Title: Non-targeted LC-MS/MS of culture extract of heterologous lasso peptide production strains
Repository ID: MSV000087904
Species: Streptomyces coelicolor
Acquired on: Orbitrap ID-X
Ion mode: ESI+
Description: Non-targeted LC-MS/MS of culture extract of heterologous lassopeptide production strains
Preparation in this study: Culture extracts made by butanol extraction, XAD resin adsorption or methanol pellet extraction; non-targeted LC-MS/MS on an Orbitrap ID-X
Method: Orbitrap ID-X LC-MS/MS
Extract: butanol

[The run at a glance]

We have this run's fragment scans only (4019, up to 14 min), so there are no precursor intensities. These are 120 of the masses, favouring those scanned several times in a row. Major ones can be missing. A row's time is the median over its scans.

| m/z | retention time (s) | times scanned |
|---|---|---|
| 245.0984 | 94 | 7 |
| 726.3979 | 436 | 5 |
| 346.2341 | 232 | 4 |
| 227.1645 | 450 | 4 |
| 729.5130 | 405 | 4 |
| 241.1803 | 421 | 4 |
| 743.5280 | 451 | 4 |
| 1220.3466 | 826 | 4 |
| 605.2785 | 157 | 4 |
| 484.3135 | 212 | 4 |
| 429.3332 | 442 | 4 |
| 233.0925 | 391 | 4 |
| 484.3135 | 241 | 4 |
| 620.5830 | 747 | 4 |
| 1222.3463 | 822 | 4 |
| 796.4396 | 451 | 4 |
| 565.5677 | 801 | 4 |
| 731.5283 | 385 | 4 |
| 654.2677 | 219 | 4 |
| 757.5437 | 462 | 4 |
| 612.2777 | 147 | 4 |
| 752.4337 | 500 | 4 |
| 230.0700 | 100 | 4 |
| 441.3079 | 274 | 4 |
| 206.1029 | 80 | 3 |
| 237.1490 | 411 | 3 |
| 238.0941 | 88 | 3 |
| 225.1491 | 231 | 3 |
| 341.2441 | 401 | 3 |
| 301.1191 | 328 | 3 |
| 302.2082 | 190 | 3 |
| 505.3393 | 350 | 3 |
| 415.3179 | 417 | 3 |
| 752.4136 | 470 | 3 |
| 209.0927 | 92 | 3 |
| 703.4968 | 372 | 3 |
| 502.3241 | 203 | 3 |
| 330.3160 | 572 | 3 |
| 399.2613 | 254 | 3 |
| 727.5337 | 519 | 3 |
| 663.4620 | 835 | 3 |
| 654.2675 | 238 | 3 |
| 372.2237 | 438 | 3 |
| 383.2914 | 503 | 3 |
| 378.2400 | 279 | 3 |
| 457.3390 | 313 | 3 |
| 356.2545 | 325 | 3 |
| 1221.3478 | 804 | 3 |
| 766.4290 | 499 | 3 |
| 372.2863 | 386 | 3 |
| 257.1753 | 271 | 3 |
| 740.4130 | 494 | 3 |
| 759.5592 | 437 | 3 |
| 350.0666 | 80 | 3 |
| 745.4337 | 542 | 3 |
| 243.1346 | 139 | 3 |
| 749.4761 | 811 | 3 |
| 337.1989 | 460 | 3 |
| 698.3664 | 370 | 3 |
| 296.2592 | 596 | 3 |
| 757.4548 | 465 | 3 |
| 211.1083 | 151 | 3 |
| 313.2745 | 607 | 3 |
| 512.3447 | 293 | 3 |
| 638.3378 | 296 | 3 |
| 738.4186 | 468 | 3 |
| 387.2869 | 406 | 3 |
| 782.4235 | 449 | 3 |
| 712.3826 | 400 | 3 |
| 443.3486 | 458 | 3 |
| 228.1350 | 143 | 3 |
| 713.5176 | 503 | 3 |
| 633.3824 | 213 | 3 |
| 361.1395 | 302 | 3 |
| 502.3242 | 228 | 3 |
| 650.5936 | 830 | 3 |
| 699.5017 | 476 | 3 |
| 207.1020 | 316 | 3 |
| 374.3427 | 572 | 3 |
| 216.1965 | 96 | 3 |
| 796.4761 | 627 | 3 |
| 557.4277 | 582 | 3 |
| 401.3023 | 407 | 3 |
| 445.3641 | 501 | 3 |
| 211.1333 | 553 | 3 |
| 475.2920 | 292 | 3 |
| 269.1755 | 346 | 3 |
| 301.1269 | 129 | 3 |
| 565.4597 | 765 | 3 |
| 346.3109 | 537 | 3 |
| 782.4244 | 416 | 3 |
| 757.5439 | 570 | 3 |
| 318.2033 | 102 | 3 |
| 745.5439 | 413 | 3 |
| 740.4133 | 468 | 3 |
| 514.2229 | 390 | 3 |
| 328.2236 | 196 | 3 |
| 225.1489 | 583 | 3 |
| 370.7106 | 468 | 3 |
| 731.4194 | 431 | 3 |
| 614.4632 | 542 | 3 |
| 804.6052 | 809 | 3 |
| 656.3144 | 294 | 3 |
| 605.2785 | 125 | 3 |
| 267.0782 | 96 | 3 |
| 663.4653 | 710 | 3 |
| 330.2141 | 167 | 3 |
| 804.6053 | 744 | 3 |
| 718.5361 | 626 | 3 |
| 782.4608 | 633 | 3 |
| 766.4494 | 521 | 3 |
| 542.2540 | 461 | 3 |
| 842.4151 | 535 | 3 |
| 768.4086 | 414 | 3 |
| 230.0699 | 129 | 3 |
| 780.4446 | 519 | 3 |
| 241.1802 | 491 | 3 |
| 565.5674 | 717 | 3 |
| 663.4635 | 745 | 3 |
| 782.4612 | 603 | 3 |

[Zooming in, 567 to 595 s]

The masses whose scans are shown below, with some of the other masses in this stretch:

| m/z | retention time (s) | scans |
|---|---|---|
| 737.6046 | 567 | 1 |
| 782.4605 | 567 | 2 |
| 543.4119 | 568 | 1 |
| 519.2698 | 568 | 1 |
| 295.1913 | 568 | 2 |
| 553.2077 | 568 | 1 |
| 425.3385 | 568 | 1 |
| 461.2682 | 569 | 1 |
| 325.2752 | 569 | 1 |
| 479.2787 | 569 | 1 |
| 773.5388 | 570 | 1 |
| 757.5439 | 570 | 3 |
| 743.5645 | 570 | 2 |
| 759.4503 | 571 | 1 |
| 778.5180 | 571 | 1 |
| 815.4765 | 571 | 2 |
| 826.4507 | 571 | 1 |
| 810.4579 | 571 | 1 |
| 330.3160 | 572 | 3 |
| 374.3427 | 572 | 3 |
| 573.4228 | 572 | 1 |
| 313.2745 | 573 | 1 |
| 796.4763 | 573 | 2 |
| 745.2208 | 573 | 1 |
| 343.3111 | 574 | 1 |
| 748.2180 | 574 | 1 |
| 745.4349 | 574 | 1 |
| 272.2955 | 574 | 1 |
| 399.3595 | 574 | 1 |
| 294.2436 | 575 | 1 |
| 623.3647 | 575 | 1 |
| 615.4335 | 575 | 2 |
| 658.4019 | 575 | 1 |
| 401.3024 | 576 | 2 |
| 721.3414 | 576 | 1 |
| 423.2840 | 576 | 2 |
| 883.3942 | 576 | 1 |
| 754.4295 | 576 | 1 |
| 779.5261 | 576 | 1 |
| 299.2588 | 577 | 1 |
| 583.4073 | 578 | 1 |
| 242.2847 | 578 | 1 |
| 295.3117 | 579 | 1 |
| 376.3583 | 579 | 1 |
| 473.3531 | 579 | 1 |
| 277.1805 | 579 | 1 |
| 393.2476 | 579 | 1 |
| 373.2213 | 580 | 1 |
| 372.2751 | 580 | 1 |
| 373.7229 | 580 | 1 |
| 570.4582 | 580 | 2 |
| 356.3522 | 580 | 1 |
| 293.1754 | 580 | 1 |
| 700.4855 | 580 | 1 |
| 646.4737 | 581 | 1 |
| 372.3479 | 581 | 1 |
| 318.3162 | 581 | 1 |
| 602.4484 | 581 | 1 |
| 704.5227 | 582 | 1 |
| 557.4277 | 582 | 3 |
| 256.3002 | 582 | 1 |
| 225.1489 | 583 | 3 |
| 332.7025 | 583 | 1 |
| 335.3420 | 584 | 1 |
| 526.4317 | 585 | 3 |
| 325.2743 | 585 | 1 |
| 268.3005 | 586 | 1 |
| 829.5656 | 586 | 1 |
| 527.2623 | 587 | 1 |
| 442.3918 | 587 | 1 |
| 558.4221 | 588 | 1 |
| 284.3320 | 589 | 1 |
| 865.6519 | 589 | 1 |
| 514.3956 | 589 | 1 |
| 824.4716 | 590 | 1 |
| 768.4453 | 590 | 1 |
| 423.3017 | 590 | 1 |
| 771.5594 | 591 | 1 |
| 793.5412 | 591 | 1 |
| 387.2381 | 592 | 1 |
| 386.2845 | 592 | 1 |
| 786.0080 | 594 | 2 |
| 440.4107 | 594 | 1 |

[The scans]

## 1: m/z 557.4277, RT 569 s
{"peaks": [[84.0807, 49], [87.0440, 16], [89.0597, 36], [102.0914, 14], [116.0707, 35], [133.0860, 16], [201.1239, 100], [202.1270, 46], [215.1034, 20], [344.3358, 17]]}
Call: Low-mass fragments fit 133.0860 C6H13O3+, 116.0707 C5H10NO2+, 102.0914 C5H12NO+, 89.0597 C4H9O2+, 87.0440 C4H7O2+, 84.0807 C5H10N+. Commonly read as 133.0860 (polyethylene glycol unit), 89.0597 (polyethylene glycol unit), 84.0807 (lysine or pipecolate immonium), though other structures fit.

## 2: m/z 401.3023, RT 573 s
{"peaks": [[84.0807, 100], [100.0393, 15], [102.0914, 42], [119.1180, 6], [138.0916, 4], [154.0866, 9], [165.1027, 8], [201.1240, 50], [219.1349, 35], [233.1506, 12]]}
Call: Candidate ion formulas, none certain: C21H41N2O5+ 0.90. If right, neutral C21H40N2O5, [M+H]+. Assuming C21H41N2O5+: assigned product ions: 233.1506 C10H21N2O4+, 219.1349 C9H19N2O4+, 201.1240 C9H17N2O3+, 165.1027 C9H13N2O+, 154.0866 C8H12NO2+, 138.0916 C8H12NO+, 119.1180 C5H15N2O+, 102.0914 C5H12NO+, 100.0393 C4H6NO2+, 84.0807 C5H10N+.

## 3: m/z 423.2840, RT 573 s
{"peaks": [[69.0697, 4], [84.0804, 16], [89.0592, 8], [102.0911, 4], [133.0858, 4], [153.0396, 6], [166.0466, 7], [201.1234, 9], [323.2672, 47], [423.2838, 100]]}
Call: Low-mass fragments fit 133.0858 C6H13O3+, 102.0911 C5H12NO+, 89.0592 C4H9O2+, 84.0804 C5H10N+, 69.0697 C5H9+. Commonly read as 89.0592 (polyethylene glycol unit), 84.0804 (lysine or pipecolate immonium), though other structures fit.

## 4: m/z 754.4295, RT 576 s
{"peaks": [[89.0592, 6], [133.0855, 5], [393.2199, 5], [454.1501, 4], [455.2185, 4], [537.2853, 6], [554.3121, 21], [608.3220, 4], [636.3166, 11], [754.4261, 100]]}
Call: Candidate ion formulas, none certain: C41H60N3O10+ 0.53. If right, neutral C41H59N3O10, [M+H]+. Assuming C41H60N3O10+: fragment formulas: 636.3166 C36H46NO9+, 608.3220 C35H46NO8+, 554.3121 C32H44NO7+, 537.2853 C32H41O7+, 455.2185 C25H31N2O6+, 454.1501 C24H24NO8+.

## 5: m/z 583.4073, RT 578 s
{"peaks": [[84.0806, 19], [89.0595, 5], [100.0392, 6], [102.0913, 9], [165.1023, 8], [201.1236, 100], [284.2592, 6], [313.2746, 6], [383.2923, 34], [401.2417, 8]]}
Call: Tentatively Bisu-14, O=C1CCCCCCCCCCCCC(=O)N(O)CCCCCNC(=O)CCC(=O)N(O)CCCCCNC(=O)C1 or a related isomer (C30H54N4O7, [M+H]+). Confidence 0.68.
Peak formulas, by exact mass:
- m/z 383.2923 C21H39N2O4+
- m/z 313.2746 C19H37O3+
- m/z 284.2592 C17H34NO2+
- m/z 201.1236 C9H17N2O3+
- m/z 165.1023 C9H13N2O+
- m/z 102.0913 C5H12NO+
- m/z 100.0392 C4H6NO2+
- m/z 84.0806 C5H10N+

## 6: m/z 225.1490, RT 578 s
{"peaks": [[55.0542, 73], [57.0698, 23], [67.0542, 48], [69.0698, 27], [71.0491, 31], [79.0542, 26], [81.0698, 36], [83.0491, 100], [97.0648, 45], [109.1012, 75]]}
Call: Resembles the [M+H]+ spectrum of Jasmonic acid (CCC=CCC1C(=O)CCC1CC(=O)O, m/z 211.1329); the precursor differs by +CH2. Ion C13H21O3+, neutral C13H20O3. The link is tentative.
Peak formulas, by exact mass:
- m/z 109.1012 C8H13+
- m/z 97.0648 C6H9O+
- m/z 83.0491 C5H7O+
- m/z 81.0698 C6H9+
- m/z 79.0542 C6H7+
- m/z 71.0491 C4H7O+
- m/z 69.0698 C5H9+
- m/z 67.0542 C5H7+
- m/z 57.0698 C4H9+
- m/z 55.0542 C4H7+

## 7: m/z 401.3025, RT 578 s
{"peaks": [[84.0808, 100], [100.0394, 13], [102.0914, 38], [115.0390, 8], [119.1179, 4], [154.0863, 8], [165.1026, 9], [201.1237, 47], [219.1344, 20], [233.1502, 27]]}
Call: Candidate ion formulas, none certain: C21H41N2O5+ 0.56. If right, neutral C21H40N2O5, [M+H]+. Assuming C21H41N2O5+: peaks explained: 233.1502 C10H21N2O4+, 219.1344 C9H19N2O4+, 201.1237 C9H17N2O3+, 165.1026 C9H13N2O+, 154.0863 C8H12NO2+, 119.1179 C5H15N2O+, 115.0390 C5H7O3+, 102.0914 C5H12NO+, 100.0394 C4H6NO2+, 84.0808 C5H10N+.

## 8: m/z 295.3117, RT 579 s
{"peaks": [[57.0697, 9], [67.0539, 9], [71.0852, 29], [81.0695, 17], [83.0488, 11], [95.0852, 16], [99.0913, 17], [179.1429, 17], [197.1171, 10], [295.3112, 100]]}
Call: Low-mass fragments fit 99.0913 C5H11N2+, 95.0852 C7H11+, 81.0695 C6H9+, 71.0852 C5H11+, 67.0539 C5H7+, 57.0697 C4H9+. Candidate ion formulas, none certain: C19H39N2+ 0.34.

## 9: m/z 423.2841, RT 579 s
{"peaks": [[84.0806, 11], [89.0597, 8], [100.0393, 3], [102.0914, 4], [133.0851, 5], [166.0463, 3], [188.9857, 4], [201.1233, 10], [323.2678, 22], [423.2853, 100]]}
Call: Low-mass fragments fit 102.0914 C5H12NO+, 100.0393 C4H6NO2+, 89.0597 C4H9O2+, 84.0806 C5H10N+. Commonly read as 89.0597 (polyethylene glycol unit), 84.0806 (lysine or pipecolate immonium), though other structures fit.

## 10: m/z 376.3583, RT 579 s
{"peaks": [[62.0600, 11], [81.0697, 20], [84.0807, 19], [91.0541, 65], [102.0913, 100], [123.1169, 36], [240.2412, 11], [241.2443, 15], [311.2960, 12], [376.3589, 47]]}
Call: The ion is C25H46NO+. Confidence 1.00.
Peak formulas, by exact mass:
- m/z 376.3589 precursor
- m/z 123.1169 C9H15+
- m/z 102.0913 C5H12NO+
- m/z 91.0541 C7H7+
- m/z 84.0807 C5H10N+
- m/z 81.0697 C6H9+
- m/z 62.0600 C2H8NO+

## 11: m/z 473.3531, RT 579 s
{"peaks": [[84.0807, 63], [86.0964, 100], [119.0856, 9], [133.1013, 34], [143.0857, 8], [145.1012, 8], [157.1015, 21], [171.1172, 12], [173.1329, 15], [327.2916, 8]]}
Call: Ion formula probably C32H45N2O+. Confidence 0.58.
Peak formulas, by exact mass:
- m/z 173.1329 C13H17+
- m/z 171.1172 C13H15+
- m/z 157.1015 C12H13+
- m/z 145.1012 C11H13+
- m/z 143.0857 C11H11+
- m/z 133.1013 C10H13+
- m/z 119.0856 C9H11+
- m/z 86.0964 C5H12N+
- m/z 84.0807 C5H10N+

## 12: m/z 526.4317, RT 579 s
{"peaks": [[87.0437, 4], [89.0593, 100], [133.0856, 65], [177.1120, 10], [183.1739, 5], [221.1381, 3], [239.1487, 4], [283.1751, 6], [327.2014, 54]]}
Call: Ion C27H60NO8+, likely [M+NH4]+ of C27H56O8; structure open. Confidence 0.99.
Peak formulas, by exact mass:
- m/z 327.2014 C14H31O8+
- m/z 283.1751 C12H27O7+
- m/z 239.1487 C10H23O6+
- m/z 183.1739 C12H23O+
Ranked candidates for C27H56O8 [M+NH4]+:
- CCCCCCCCCCCCCOCCOCCOCCOCCOCCOCCOCCO: 0.19
- CCCCCCCCCCCC(C)OCCOCCOCCOCCOCCOCCOCCO (in silico): 0.10
- other: 0.71

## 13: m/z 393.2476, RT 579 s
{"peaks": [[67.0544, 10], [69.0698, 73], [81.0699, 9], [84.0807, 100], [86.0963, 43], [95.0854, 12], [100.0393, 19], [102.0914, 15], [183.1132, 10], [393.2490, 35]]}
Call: Low-mass fragments fit 102.0914 C5H12NO+, 100.0393 C4H6NO2+, 95.0854 C7H11+, 86.0963 C5H12N+, 84.0807 C5H10N+, 81.0699 C6H9+, 69.0698 C5H9+, 67.0544 C5H7+. Commonly read as 86.0963 (leucine or isoleucine immonium), 84.0807 (lysine or pipecolate immonium), though other structures fit.

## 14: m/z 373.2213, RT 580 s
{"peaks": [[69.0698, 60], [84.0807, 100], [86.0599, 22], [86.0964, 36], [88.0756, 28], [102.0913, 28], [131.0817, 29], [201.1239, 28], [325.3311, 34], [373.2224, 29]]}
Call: Low-mass fragments fit 131.0817 C5H11N2O2+, 102.0913 C5H12NO+, 88.0756 C4H10NO+, 86.0964 C5H12N+, 86.0599 C4H8NO+, 84.0807 C5H10N+, 69.0698 C5H9+. Commonly read as 86.0964 (leucine or isoleucine immonium), 84.0807 (lysine or pipecolate immonium), though other structures fit.

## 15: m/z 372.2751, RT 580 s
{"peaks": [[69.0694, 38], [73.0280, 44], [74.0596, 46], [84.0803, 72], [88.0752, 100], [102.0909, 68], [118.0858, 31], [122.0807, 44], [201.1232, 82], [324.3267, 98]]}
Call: Ion formula probably C20H38NO5+. Confidence 0.85.
Peak formulas, by exact mass:
- m/z 122.0807 C4H12NO3+
- m/z 118.0858 C5H12NO2+
- m/z 102.0909 C5H12NO+
- m/z 88.0752 C4H10NO+
- m/z 84.0803 C5H10N+
- m/z 74.0596 C3H8NO+
- m/z 73.0280 C3H5O2+
- m/z 69.0694 C5H9+

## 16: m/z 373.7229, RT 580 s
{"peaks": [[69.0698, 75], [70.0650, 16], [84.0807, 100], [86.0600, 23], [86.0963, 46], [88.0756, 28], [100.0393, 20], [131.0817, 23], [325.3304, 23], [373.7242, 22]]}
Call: Low-mass fragments fit 131.0817 C5H11N2O2+, 100.0393 C4H6NO2+, 88.0756 C4H10NO+, 86.0963 C5H12N+, 86.0600 C4H8NO+, 84.0807 C5H10N+, 70.0650 C4H8N+, 69.0698 C5H9+. Commonly read as 86.0963 (leucine or isoleucine immonium), 84.0807 (lysine or pipecolate immonium), 70.0650 (proline immonium), though other structures fit.

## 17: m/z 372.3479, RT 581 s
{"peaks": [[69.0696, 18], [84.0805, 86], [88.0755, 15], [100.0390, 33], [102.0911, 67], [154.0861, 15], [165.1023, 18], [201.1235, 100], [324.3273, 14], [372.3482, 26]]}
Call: Ion formula probably C22H46NO3+. Confidence 0.74.
Peak formulas, by exact mass:
- m/z 372.3482 precursor
- m/z 324.3273 C21H42NO+ loss of CH4O2
- m/z 102.0911 C5H12NO+
- m/z 100.0390 C4H6NO2+
- m/z 88.0755 C4H10NO+
- m/z 84.0805 C5H10N+
- m/z 69.0696 C5H9+

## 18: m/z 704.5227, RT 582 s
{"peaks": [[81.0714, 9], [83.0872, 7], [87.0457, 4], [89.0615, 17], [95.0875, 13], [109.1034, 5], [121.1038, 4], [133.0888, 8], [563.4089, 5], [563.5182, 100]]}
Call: The ion is C38H75NO8P+. Confidence 0.91. Class: Glycerophospholipids.
Peak formulas, by exact mass:
- m/z 563.5182 C33H72O4P+
- m/z 563.4089 C30H60O7P+

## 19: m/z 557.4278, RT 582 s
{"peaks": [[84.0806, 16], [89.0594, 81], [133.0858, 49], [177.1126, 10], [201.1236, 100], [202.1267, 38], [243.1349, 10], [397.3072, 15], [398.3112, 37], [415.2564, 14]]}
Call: Low-mass fragments fit 133.0858 C6H13O3+, 89.0594 C4H9O2+, 84.0806 C5H10N+. Commonly read as 133.0858 (polyethylene glycol unit), 89.0594 (polyethylene glycol unit), 84.0806 (lysine or pipecolate immonium), though other structures fit.

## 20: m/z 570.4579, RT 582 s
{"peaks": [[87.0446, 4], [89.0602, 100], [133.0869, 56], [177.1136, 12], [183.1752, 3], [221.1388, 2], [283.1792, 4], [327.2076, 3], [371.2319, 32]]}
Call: Ion C29H64NO9+, likely [M+NH4]+ of C29H60O9; structure open. Confidence 0.96. Class: Organooxygen compounds.
Peak formulas, by exact mass:
- m/z 133.0869 C6H13O3+
- m/z 89.0602 C4H9O2+
- m/z 87.0446 C4H7O2+
Ranked candidates for C29H60O9 [M+NH4]+:
- CCCCCCCCCCCC(C)OCCOCCOCCOCCOCCOCCOCCOCCO: 0.26
- CCCCCCCCCCCCCOCCOCCOCCOCCOCCOCCOCCOCCO: 0.14
- CCCCCCCCCCC(CC)OCCOCCOCCOCCOCCOCCOCCOCCO (in silico): 0.04
- CCCCCCC(CCCCCC)OCCOCCOCCOCCOCCOCCOCCOCCO (in silico): 0.03
- other: 0.53

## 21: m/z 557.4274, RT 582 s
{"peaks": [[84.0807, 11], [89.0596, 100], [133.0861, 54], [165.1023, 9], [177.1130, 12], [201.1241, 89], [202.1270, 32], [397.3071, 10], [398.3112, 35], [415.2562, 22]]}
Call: Low-mass fragments fit 165.1023 C9H13N2O+, 133.0861 C6H13O3+, 89.0596 C4H9O2+, 84.0807 C5H10N+. Commonly read as 133.0861 (polyethylene glycol unit), 89.0596 (polyethylene glycol unit), though other structures fit.

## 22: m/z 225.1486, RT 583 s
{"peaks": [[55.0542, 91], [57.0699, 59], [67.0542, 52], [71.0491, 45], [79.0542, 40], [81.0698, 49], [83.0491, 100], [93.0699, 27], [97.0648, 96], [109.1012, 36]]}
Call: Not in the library, but it fragments like Jasmonic acid (CCC=CCC1C(=O)CCC1CC(=O)O) offset by +14.0157 = +CH2. Ion C13H21O3+, neutral C13H20O3. The link is tentative.
Peak formulas, by exact mass:
- m/z 109.1012 C8H13+
- m/z 97.0648 C6H9O+
- m/z 93.0699 C7H9+
- m/z 83.0491 C5H7O+
- m/z 81.0698 C6H9+
- m/z 79.0542 C6H7+
- m/z 71.0491 C4H7O+
- m/z 67.0542 C5H7+
- m/z 57.0699 C4H9+
- m/z 55.0542 C4H7+

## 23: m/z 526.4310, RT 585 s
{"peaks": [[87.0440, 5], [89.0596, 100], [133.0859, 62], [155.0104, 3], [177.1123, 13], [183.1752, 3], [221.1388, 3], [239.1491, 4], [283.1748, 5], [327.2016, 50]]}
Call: Ion C27H60NO8+, likely [M+NH4]+ of C27H56O8; structure open. Confidence 0.99.
Peak formulas, by exact mass:
- m/z 327.2016 C14H31O8+
- m/z 283.1748 C12H27O7+
- m/z 239.1491 C10H23O6+
- m/z 87.0440 C4H7O2+
Ranked candidates for C27H56O8 [M+NH4]+:
- CCCCCCCCCCCCCOCCOCCOCCOCCOCCOCCOCCO: 0.19
- CCCCCCCCCCCC(C)OCCOCCOCCOCCOCCOCCOCCO (in silico): 0.10
- other: 0.71

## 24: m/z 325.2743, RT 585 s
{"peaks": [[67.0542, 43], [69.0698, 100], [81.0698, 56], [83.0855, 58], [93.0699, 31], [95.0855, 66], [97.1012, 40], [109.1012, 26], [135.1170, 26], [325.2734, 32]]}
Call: The ion is C20H37O3+. Confidence 1.00. Class: Glycerolipids.
Peak formulas, by exact mass:
- m/z 325.2734 precursor
- m/z 135.1170 C10H15+
- m/z 109.1012 C8H13+
- m/z 97.1012 C7H13+
- m/z 95.0855 C7H11+
- m/z 93.0699 C7H9+
- m/z 83.0855 C6H11+
- m/z 81.0698 C6H9+
- m/z 69.0698 C5H9+
- m/z 67.0542 C5H7+

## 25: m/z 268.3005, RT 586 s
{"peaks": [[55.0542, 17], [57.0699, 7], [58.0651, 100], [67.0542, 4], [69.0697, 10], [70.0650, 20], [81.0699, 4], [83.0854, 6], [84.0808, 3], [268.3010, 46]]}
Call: The ion is C18H38N+. Confidence 0.91.
Peak formulas, by exact mass:
- m/z 268.3010 precursor
- m/z 83.0854 C6H11+
- m/z 81.0699 C6H9+
- m/z 70.0650 C4H8N+
- m/z 69.0697 C5H9+
- m/z 58.0651 C3H8N+
- m/z 57.0699 C4H9+
- m/z 55.0542 C4H7+

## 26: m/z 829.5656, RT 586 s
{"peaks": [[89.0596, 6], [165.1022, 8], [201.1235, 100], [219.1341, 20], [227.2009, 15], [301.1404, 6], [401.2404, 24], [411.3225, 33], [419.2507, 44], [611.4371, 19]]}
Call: Low-mass fragments fit 165.1022 C9H13N2O+, 89.0596 C4H9O2+.

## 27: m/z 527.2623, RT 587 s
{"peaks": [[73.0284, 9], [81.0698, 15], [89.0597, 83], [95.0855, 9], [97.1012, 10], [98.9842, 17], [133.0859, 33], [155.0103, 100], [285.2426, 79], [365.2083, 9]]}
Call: A weak lead: LPI 14:0, C23H45O12P, [M+H-H2O]+. Confidence 0.65.
Peak formulas, by exact mass:
- m/z 365.2083 C17H34O6P+
- m/z 285.2426 C17H33O3+
- m/z 155.0103 C3H8O5P+
- m/z 133.0859 C6H13O3+
- m/z 98.9842 H4O4P+
- m/z 97.1012 C7H13+
- m/z 95.0855 C7H11+
- m/z 89.0597 C4H9O2+
- m/z 81.0698 C6H9+
- m/z 73.0284 C3H5O2+

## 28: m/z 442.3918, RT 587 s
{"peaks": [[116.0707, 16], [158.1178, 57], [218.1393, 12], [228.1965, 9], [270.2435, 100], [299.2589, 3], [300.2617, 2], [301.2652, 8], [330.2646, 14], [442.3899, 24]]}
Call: Candidate ion formulas, none certain: C26H52NO4+ 0.51. If right, neutral C26H51NO4, [M+H]+. Assuming C26H52NO4+: fragments: 330.2646 C18H36NO4+, 270.2435 C16H32NO2+, 228.1965 C13H26NO2+, 218.1393 C10H20NO4+, 158.1178 C8H16NO2+, 116.0707 C5H10NO2+.

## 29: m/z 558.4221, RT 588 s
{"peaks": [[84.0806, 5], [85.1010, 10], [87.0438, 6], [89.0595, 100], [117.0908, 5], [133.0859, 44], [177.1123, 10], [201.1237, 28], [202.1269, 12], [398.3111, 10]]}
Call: The ion is C27H60NO10+. Confidence 1.00. Class: Organooxygen compounds.
Peak formulas, by exact mass:
- m/z 177.1123 C8H17O4+
- m/z 133.0859 C6H13O3+
- m/z 117.0908 C6H13O2+
- m/z 89.0595 C4H9O2+
- m/z 87.0438 C4H7O2+
- m/z 85.1010 C6H13+

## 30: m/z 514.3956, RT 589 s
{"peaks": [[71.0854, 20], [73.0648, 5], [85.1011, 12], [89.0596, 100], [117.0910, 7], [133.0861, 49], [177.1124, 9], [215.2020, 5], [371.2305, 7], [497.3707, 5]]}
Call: Ion C25H56NO9+, likely [M+NH4]+ of C25H52O9; structure open. Confidence 0.94. Class: Organooxygen compounds.
Peak formulas, by exact mass:
- m/z 497.3707 C25H53O9+ loss of NH3
- m/z 177.1124 C8H17O4+
- m/z 133.0861 C6H13O3+
- m/z 117.0910 C6H13O2+
- m/z 89.0596 C4H9O2+
- m/z 85.1011 C6H13+
- m/z 73.0648 C4H9O+
- m/z 71.0854 C5H11+
Ranked candidates for C25H52O9 [M+NH4]+:
- CCCCCCCCCOCCOCCOCCOCCOCCOCCOCCOCCO: 0.46
- CC(C)CCCCCCOCCOCCOCCOCCOCCOCCOCCOCCO (in silico): 0.03
- other: 0.51

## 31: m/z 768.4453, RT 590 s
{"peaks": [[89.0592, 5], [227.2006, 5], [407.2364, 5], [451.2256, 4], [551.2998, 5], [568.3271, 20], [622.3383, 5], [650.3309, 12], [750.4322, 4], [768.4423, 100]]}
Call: Losses from the precursor: H2O to 750.4322. Low-mass fragments fit 89.0592 C4H9O2+. Commonly read as 89.0592 (polyethylene glycol unit), though other structures fit.

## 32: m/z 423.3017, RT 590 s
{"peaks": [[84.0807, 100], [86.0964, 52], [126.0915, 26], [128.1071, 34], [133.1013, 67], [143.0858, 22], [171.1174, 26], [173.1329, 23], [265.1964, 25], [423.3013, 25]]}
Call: Ion formula probably C27H39N2O2+. Confidence 0.60.
Peak formulas, by exact mass:
- m/z 423.3013 precursor
- m/z 265.1964 C20H25+
- m/z 173.1329 C13H17+
- m/z 171.1174 C13H15+
- m/z 143.0858 C11H11+
- m/z 133.1013 C10H13+
- m/z 128.1071 C7H14NO+
- m/z 126.0915 C7H12NO+
- m/z 86.0964 C5H12N+
- m/z 84.0807 C5H10N+
Ranked candidates for C27H38N2O2 [M+H]+:
- CC1=C2CC3C(CC2(C)CCC1)OC(=O)C3CN1CCN(c2cccc(C)c2)C(C)C1: 0.11
- Cc1cc2c(cc1Cc1ccc(C(=O)N(C)C3CCN(C)C3)o1)C(C)(C)CCC2(C)C: 0.09
- other: 0.80

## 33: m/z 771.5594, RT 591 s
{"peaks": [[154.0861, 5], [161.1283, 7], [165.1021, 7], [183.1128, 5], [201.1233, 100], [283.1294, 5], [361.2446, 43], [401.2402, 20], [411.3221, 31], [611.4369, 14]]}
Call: Ion C39H75N6O9+, likely [M+H]+ of C39H74N6O9; structure open. Confidence 0.98. Class: Fatty Acyls.
Peak formulas, by exact mass:
- m/z 611.4369 C32H59N4O7+
- m/z 401.2402 C18H33N4O6+
- m/z 361.2446 C16H33N4O5+
- m/z 201.1233 C9H17N2O3+
- m/z 183.1128 C9H15N2O2+
- m/z 165.1021 C9H13N2O+
- m/z 161.1283 C7H17N2O2+
- m/z 154.0861 C8H12NO2+

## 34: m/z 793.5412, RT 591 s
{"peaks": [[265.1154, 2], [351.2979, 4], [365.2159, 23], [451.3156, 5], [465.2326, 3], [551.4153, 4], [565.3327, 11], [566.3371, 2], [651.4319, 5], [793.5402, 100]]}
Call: Elutes with scan 33, and the two masses fit one molecule, C39H74N6O9, as [M+H]+ there and [M+Na]+ here. The ion is then C39H74N6NaO9+.
Peak formulas, by exact mass:
- m/z 793.5402 precursor
- m/z 465.2326 C20H34N4NaO7+

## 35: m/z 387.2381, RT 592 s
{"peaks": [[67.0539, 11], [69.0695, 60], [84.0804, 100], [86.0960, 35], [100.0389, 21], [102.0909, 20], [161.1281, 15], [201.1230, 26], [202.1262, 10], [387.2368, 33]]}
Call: Low-mass fragments fit 100.0389 C4H6NO2+, 86.0960 C5H12N+, 84.0804 C5H10N+, 69.0695 C5H9+, 67.0539 C5H7+. Commonly read as 86.0960 (leucine or isoleucine immonium), 84.0804 (lysine or pipecolate immonium), though other structures fit.

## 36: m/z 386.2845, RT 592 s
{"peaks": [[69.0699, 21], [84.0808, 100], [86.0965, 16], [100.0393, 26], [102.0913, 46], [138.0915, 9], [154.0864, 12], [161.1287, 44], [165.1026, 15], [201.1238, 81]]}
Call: Low-mass fragments fit 165.1026 C9H13N2O+, 161.1287 C7H17N2O2+, 154.0864 C8H12NO2+, 138.0915 C8H12NO+, 102.0913 C5H12NO+, 100.0393 C4H6NO2+, 86.0965 C5H12N+, 84.0808 C5H10N+, 69.0699 C5H9+. Commonly read as 86.0965 (leucine or isoleucine immonium), 84.0808 (lysine or pipecolate immonium), though other structures fit.

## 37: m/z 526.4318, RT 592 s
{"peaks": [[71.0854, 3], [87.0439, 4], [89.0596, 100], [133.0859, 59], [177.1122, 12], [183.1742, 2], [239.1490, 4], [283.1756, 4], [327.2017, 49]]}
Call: Ion C27H60NO8+, likely [M+NH4]+ of C27H56O8; structure open. Confidence 0.99. Class: Organooxygen compounds.
Peak formulas, by exact mass:
- m/z 327.2017 C14H31O8+
- m/z 239.1490 C10H23O6+
Ranked candidates for C27H56O8 [M+NH4]+:
- CCCCCCCCCCCCCOCCOCCOCCOCCOCCOCCOCCO: 0.19
- CCCCCCCCCCCC(C)OCCOCCOCCOCCOCCOCCOCCO (in silico): 0.10
- other: 0.71

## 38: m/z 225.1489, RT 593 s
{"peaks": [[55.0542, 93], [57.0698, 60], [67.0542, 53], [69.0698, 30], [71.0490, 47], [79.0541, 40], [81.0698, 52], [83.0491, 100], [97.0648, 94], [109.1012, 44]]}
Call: Level 3: related to the [M+H]+ ion of Jasmonic acid, CCC=CCC1C(=O)CCC1CC(=O)O, with +CH2 (+14.0157 Da). Likely C13H20O3, observed as [M+H]+. The link is tentative.
Peak formulas, by exact mass:
- m/z 109.1012 C8H13+
- m/z 97.0648 C6H9O+
- m/z 83.0491 C5H7O+
- m/z 81.0698 C6H9+
- m/z 79.0541 C6H7+
- m/z 71.0490 C4H7O+
- m/z 69.0698 C5H9+
- m/z 67.0542 C5H7+
- m/z 57.0698 C4H9+
- m/z 55.0542 C4H7+

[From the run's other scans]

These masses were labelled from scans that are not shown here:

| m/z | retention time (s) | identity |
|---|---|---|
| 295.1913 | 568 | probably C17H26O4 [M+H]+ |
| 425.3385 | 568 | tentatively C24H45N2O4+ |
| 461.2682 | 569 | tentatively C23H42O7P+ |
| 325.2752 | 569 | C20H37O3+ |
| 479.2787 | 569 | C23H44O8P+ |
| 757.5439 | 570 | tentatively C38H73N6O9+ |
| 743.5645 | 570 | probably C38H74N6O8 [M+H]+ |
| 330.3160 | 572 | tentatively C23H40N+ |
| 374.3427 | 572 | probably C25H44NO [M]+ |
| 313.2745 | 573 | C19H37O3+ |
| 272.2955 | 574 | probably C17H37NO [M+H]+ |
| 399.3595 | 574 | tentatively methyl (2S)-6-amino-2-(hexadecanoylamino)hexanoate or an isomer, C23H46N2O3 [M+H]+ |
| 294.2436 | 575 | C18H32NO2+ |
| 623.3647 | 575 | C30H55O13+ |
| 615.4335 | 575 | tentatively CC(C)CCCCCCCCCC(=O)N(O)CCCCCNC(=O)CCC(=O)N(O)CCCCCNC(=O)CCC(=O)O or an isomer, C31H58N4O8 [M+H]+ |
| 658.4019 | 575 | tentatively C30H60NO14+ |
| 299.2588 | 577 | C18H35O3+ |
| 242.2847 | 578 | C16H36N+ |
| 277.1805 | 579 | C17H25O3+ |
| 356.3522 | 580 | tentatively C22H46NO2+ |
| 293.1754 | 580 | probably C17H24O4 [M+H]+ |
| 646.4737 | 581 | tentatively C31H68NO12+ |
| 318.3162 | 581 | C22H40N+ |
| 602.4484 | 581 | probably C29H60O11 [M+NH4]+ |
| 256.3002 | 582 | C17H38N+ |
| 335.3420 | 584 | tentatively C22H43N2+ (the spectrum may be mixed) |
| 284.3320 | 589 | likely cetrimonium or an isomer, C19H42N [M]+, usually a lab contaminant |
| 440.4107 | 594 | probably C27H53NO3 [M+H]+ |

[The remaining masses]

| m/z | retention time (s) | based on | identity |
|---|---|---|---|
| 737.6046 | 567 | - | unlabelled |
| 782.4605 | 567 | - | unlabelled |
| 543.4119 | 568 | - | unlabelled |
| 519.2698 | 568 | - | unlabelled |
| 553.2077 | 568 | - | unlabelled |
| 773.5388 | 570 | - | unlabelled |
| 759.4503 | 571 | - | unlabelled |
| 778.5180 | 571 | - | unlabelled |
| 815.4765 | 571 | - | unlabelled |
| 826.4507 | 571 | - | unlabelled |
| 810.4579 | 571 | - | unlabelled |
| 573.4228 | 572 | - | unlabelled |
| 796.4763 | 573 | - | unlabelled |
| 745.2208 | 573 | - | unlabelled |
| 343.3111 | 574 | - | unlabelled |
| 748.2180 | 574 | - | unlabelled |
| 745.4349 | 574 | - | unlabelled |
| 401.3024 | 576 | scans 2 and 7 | unlabelled |
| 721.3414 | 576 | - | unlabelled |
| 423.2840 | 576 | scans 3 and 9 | unlabelled |
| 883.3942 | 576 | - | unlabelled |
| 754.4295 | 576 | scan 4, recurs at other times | unlabelled (perhaps background, or a peak's tail) |
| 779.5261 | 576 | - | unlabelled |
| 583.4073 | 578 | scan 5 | tentatively Bisu-14 or an isomer, C30H54N4O7 [M+H]+ |
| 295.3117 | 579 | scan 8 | unlabelled |
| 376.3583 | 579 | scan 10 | C25H46NO+ |
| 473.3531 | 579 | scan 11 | tentatively C32H45N2O+ |
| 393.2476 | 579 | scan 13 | unlabelled |
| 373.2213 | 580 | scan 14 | unlabelled |
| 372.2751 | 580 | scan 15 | tentatively C20H38NO5+ |
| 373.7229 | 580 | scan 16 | unlabelled |
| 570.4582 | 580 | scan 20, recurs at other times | probably C29H60O9 [M+NH4]+ (perhaps background, or a peak's tail) |
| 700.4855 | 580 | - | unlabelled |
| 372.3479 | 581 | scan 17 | tentatively C22H46NO3+ |
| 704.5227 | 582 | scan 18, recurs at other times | C38H75NO8P+ (perhaps background, or a peak's tail) |
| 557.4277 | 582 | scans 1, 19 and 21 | unlabelled |
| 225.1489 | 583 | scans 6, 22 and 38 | probably C13H20O3 [M+H]+ |
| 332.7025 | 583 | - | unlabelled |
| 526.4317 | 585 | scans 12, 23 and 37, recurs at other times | probably C27H56O8 [M+NH4]+ (perhaps background, or a peak's tail) |
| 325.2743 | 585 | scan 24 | C20H37O3+ |
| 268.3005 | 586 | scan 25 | C18H38N+ |
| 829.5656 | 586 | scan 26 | unlabelled |
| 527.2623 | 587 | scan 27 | tentatively LPI 14:0, C23H45O12P [M+H-H2O]+ |
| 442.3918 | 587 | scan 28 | unlabelled |
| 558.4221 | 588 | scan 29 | C27H60NO10+ |
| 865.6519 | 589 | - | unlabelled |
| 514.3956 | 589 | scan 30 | probably C25H52O9 [M+NH4]+ |
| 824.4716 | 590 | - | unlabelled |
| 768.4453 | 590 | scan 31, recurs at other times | unlabelled (perhaps background, or a peak's tail) |
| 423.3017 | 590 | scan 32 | tentatively C27H39N2O2+ |
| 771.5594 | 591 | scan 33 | probably C39H74N6O9 [M+H]+ |
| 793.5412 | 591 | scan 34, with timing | probably [M+Na]+ of the molecule that gives 771.5594 (C39H74N6O9) |
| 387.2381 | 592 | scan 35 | unlabelled |
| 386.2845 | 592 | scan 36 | unlabelled |
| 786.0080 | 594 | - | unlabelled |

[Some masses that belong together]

- At 591 s, 2 masses probably come from one molecule, C39H74N6O9: 771.5594 [M+H]+ and 793.5412 [M+Na]+.